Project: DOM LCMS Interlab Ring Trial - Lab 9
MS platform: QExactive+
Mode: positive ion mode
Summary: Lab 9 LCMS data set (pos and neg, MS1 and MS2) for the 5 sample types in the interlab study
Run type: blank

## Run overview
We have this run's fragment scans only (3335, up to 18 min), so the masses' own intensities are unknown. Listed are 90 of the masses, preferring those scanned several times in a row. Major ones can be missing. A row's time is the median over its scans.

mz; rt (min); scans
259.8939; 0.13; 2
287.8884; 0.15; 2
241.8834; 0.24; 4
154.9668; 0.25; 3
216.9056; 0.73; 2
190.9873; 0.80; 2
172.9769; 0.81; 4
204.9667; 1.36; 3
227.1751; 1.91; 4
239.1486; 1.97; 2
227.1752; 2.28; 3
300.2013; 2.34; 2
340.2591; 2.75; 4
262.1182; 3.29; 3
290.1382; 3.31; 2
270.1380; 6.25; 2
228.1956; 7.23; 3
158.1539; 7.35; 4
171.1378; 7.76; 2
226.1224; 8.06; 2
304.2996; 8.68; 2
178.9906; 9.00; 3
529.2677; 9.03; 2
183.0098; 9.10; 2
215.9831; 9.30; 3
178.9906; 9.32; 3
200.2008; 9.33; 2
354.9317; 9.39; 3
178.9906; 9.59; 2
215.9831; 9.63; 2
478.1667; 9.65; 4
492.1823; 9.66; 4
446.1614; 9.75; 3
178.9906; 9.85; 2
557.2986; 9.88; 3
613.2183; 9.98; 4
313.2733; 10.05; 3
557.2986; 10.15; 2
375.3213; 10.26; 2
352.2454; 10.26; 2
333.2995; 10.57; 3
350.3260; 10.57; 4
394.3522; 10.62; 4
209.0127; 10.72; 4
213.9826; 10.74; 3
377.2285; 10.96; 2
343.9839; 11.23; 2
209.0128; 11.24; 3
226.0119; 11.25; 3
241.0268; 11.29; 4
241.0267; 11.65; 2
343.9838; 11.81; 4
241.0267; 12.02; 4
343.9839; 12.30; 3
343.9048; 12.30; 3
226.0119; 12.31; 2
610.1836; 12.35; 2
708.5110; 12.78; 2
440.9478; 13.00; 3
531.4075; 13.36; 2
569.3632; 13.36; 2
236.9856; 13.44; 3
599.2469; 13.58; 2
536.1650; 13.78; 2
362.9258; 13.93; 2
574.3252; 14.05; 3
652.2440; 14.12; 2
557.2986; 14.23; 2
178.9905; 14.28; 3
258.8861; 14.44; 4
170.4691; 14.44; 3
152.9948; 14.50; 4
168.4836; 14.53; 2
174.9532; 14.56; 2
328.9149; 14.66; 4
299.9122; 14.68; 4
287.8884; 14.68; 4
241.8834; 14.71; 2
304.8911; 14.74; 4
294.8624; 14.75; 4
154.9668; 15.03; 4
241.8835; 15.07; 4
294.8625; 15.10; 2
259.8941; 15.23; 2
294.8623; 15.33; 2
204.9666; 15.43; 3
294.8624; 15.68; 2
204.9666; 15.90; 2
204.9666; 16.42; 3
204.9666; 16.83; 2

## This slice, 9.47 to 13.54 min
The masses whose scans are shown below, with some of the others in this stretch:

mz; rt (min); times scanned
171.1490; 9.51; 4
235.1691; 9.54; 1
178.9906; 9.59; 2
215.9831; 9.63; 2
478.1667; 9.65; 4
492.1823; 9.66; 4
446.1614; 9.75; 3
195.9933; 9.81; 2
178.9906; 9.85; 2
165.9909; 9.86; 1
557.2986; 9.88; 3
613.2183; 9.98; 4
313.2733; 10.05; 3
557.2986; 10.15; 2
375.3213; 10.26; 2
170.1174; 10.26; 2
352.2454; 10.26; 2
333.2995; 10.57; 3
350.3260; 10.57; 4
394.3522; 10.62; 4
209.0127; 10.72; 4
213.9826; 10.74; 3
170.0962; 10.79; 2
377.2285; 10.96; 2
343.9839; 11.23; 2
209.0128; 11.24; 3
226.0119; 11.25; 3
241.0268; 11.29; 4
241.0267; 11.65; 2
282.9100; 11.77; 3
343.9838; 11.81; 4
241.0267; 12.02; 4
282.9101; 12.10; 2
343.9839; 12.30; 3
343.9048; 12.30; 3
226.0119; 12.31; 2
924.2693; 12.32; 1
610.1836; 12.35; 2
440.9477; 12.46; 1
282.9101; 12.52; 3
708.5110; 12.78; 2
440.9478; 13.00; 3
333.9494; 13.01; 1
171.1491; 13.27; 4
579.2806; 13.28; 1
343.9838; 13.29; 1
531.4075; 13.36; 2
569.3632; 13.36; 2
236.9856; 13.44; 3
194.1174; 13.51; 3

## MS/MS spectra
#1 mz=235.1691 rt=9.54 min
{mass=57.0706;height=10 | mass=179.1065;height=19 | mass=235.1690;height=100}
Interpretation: Mass differences fit C4H8 to 179.1065. Assigned product ions: 179.1065 C11H15O2+, 57.0706 C4H9+. Likely 3,5-Ditert-butyl-4-hydroxybenzaldehyde, CC(C)(C)c1cc(C=O)cc(C(C)(C)C)c1O (C15H22O2, [M+H]+).
Structure candidates for C15H22O2 [M+H]+, most likely first: 88% 3,5-Ditert-butyl-4-hydroxybenzaldehyde, CC(C)(C)c1cc(C=O)cc(C(C)(C)C)c1O; 6% 3,5-Di-tert-butylsalicylaldehyde, CC(C)(C)c1cc(C=O)c(O)c(C(C)(C)C)c1; 6% not listed

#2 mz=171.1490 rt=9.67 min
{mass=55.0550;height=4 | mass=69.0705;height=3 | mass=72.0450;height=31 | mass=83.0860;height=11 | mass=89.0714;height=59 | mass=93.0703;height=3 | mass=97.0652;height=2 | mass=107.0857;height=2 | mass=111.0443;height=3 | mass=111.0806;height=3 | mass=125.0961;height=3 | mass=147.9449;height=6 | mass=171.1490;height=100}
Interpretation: Fragment formulas: 89.0714 C3H9N2O+, 83.0860 C6H11+, 72.0450 C3H6NO+. Likely formula C9H18N2O ([M+H]+, ion C9H19N2O+).
Structure candidates for C9H18N2O [M+H]+, most likely first: 25% 3-Cyclohexyl-1,1-dimethylurea, CN(C)C(=O)NC1CCCCC1; 75% not listed

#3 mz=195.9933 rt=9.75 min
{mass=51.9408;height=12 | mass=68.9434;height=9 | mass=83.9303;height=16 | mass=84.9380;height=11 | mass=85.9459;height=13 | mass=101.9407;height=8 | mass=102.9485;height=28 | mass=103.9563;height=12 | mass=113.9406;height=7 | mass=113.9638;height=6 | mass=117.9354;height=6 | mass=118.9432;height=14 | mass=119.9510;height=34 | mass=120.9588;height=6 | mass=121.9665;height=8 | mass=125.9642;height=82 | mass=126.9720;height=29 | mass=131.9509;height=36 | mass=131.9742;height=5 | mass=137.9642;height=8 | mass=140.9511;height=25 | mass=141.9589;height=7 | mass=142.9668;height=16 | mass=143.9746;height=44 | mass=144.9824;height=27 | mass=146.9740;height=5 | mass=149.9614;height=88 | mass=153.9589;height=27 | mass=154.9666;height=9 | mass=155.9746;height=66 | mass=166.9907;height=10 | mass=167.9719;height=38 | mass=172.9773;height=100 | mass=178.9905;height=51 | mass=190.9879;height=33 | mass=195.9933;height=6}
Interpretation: Likely inorganic or metal-containing ion.

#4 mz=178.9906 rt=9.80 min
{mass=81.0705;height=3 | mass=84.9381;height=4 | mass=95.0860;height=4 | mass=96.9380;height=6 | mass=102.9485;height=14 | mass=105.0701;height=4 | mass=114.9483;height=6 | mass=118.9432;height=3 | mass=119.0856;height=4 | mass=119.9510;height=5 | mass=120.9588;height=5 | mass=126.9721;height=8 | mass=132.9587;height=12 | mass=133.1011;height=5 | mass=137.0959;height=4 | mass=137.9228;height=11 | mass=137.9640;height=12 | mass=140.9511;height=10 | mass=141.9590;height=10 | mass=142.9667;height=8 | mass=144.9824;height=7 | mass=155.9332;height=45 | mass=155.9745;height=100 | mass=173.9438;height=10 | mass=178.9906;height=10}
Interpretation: Likely inorganic or metal-containing ion.

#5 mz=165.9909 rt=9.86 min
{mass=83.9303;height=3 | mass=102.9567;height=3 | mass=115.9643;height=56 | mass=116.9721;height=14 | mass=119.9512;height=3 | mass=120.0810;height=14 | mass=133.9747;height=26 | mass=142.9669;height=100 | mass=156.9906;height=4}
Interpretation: Likely inorganic or metal-containing ion.

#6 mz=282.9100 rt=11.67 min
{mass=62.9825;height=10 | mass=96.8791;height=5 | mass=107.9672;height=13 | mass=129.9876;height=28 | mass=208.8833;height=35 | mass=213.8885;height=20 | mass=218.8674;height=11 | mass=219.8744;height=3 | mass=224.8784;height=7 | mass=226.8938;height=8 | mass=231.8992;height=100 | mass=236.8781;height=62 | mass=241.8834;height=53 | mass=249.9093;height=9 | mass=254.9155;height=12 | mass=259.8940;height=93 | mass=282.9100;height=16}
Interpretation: Likely inorganic or metal-containing ion.

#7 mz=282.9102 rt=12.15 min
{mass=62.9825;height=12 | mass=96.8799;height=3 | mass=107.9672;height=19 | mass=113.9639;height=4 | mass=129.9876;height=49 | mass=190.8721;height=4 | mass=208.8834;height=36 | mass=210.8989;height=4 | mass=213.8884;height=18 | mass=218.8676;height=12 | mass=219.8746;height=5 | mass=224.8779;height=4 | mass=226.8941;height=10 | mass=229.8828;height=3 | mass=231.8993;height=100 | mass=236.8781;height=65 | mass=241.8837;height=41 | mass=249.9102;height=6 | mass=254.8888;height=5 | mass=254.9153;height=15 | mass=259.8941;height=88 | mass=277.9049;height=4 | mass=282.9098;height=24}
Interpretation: Likely inorganic or metal-containing ion.

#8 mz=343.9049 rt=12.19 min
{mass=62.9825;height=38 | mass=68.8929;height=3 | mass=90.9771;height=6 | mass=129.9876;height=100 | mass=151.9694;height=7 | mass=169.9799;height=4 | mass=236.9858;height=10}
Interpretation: Likely inorganic or metal-containing ion.

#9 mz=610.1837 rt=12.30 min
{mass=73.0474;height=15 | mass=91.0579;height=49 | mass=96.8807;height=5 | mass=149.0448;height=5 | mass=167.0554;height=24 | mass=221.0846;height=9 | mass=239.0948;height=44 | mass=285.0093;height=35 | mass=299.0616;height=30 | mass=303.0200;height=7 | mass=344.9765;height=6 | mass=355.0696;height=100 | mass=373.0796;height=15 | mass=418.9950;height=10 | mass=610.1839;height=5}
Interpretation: Likely siloxane background ion.

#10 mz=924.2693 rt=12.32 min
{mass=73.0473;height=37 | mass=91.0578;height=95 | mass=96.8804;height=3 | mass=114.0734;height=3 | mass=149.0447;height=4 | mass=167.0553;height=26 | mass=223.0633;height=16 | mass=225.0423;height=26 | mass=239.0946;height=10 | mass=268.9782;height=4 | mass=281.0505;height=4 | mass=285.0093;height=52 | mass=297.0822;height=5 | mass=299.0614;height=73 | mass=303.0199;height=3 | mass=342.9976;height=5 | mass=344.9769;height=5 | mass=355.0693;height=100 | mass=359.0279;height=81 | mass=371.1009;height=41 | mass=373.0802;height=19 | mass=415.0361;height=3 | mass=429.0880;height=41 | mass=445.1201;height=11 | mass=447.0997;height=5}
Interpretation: Likely siloxane background ion.

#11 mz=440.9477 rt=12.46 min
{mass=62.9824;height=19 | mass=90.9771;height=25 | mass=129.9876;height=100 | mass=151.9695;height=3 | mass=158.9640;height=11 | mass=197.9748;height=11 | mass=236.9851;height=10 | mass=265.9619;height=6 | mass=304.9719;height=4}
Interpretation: Likely inorganic or metal-containing ion.

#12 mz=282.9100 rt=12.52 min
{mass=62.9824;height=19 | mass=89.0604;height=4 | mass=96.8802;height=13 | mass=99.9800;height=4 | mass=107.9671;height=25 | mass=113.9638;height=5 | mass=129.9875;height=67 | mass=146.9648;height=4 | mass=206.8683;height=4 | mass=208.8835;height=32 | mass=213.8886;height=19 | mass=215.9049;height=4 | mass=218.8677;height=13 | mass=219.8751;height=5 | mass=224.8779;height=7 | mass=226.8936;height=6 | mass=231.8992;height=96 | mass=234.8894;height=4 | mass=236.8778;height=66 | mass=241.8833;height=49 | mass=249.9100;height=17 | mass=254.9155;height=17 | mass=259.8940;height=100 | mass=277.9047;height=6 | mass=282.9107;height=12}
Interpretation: Likely inorganic or metal-containing ion.

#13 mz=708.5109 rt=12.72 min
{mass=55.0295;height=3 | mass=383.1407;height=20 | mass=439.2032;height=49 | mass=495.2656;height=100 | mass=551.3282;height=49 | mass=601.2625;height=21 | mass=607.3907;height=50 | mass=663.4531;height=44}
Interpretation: Formula candidates: C44H71NO4P+, score 0.17. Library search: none.

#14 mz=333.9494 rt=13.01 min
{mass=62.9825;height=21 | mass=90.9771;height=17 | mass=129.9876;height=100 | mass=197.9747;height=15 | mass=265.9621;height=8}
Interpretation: Likely inorganic or metal-containing ion.

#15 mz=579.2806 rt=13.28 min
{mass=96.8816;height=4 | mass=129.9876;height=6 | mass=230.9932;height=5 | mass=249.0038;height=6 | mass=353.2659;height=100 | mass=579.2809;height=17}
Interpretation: Probably SQMG 16:0, C25H48O11S, as [M+Na]+.

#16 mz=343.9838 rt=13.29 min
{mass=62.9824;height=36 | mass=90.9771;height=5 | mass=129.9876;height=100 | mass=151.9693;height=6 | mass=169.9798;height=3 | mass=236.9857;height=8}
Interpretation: Likely inorganic or metal-containing ion.

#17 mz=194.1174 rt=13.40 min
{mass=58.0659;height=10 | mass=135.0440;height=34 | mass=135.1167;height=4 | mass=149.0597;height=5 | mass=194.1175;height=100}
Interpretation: Mass differences fit C2H7N to 149.0597, C3H9N to 135.0440. Assigned ions: 149.0597 C9H9O2+, 135.1167 C10H15+, 135.0440 C8H7O2+, 58.0659 C3H8N+. [M]+ of C11H16NO2; a weak lead is (4-carboxyphenyl)methyl-trimethylazanium, C[N+](C)(C)Cc1ccc(C(=O)O)cc1 or something close to it.
Structure candidates for C11H16NO2 [M]+, most likely first: 34% (4-carboxyphenyl)methyl-trimethylazanium, C[N+](C)(C)Cc1ccc(C(=O)O)cc1; 6% (3-carboxyphenyl)methyl-trimethylazanium, C[N+](C)(C)Cc1cccc(C(=O)O)c1; 60% not listed

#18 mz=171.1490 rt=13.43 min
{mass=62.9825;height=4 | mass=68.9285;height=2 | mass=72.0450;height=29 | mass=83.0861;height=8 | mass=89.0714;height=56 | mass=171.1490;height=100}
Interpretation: Peaks explained: 89.0714 C3H9N2O+, 72.0450 C3H6NO+. Likely formula C9H18N2O ([M+H]+, ion C9H19N2O+).
Structure candidates for C9H18N2O [M+H]+, most likely first: 28% 3-Cyclohexyl-1,1-dimethylurea, CN(C)C(=O)NC1CCCCC1; 72% not listed

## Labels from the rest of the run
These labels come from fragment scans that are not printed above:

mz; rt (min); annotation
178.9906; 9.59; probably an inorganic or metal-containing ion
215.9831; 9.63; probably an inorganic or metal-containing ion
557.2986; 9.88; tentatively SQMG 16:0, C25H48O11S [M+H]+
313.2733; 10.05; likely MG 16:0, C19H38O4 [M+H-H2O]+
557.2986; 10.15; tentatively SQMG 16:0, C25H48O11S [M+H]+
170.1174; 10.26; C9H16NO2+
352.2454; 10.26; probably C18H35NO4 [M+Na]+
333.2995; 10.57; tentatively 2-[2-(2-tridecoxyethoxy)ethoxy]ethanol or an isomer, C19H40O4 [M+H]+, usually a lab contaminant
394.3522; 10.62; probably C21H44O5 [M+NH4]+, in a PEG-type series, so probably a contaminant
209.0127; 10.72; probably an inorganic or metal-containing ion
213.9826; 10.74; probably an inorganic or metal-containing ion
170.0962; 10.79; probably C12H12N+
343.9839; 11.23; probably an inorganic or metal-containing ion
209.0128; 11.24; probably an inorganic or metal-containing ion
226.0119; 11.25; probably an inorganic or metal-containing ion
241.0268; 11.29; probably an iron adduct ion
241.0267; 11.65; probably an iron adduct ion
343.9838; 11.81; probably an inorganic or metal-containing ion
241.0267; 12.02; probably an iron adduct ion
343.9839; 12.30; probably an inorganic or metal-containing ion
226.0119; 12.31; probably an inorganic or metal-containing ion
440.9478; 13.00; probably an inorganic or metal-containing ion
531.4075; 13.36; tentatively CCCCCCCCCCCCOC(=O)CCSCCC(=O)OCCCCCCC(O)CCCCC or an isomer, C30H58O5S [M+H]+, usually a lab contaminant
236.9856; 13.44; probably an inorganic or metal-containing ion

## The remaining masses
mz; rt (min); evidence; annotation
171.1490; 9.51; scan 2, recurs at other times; probably C9H18N2O [M+H]+ (perhaps background, or a peak's tail)
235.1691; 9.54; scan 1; likely 3,5-Ditert-butyl-4-hydroxybenzaldehyde, C15H22O2 [M+H]+, usually a lab contaminant
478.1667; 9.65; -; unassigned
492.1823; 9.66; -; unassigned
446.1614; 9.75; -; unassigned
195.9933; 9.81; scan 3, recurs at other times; probably an inorganic or metal-containing ion (perhaps background, or a peak's tail)
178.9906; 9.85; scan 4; probably an inorganic or metal-containing ion
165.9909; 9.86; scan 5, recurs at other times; probably an inorganic or metal-containing ion (perhaps background, or a peak's tail)
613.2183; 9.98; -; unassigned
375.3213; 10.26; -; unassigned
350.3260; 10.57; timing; probably [M+NH4]+ of the molecule that gives 333.2995 (tentatively 2-[2-(2-tridecoxyethoxy)ethoxy]ethanol or an isomer), usually a lab contaminant
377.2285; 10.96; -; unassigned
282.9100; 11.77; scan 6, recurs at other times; probably an inorganic or metal-containing ion (perhaps background, or a peak's tail)
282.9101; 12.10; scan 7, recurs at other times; probably an inorganic or metal-containing ion (perhaps background, or a peak's tail)
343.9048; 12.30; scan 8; probably an inorganic or metal-containing ion
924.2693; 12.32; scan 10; probably a siloxane background ion
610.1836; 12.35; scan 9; probably a siloxane background ion
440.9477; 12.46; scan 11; probably an inorganic or metal-containing ion
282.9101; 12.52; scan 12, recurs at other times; probably an inorganic or metal-containing ion (perhaps background, or a peak's tail)
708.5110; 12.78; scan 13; unassigned
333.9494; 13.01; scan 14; probably an inorganic or metal-containing ion
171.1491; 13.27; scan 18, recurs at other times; probably C9H18N2O [M+H]+ (perhaps background, or a peak's tail)
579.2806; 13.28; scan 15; likely SQMG 16:0, C25H48O11S [M+Na]+
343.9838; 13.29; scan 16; probably an inorganic or metal-containing ion
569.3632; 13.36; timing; probably [M+K]+ of the molecule that gives 531.4075 (tentatively CCCCCCCCCCCCOC(=O)CCSCCC(=O)OCCCCCCC(O)CCCCC or an isomer), usually a lab contaminant
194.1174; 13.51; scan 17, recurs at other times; tentatively (4-carboxyphenyl)methyl-trimethylazanium or an isomer, C11H16NO2 [M]+, usually a lab contaminant (perhaps background, or a peak's tail)

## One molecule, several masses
- At 10.57 min, 2 masses probably come from one molecule, tentatively 2-[2-(2-tridecoxyethoxy)ethoxy]ethanol or an isomer (C19H40O4), usually a lab contaminant: 333.2995 [M+H]+ and 350.3260 [M+NH4]+.
- At 13.36 min, 2 masses probably come from one molecule, tentatively CCCCCCCCCCCCOC(=O)CCSCCC(=O)OCCCCCCC(O)CCCCC or an isomer (C30H58O5S), usually a lab contaminant: 531.4075 [M+H]+ and 569.3632 [M+K]+.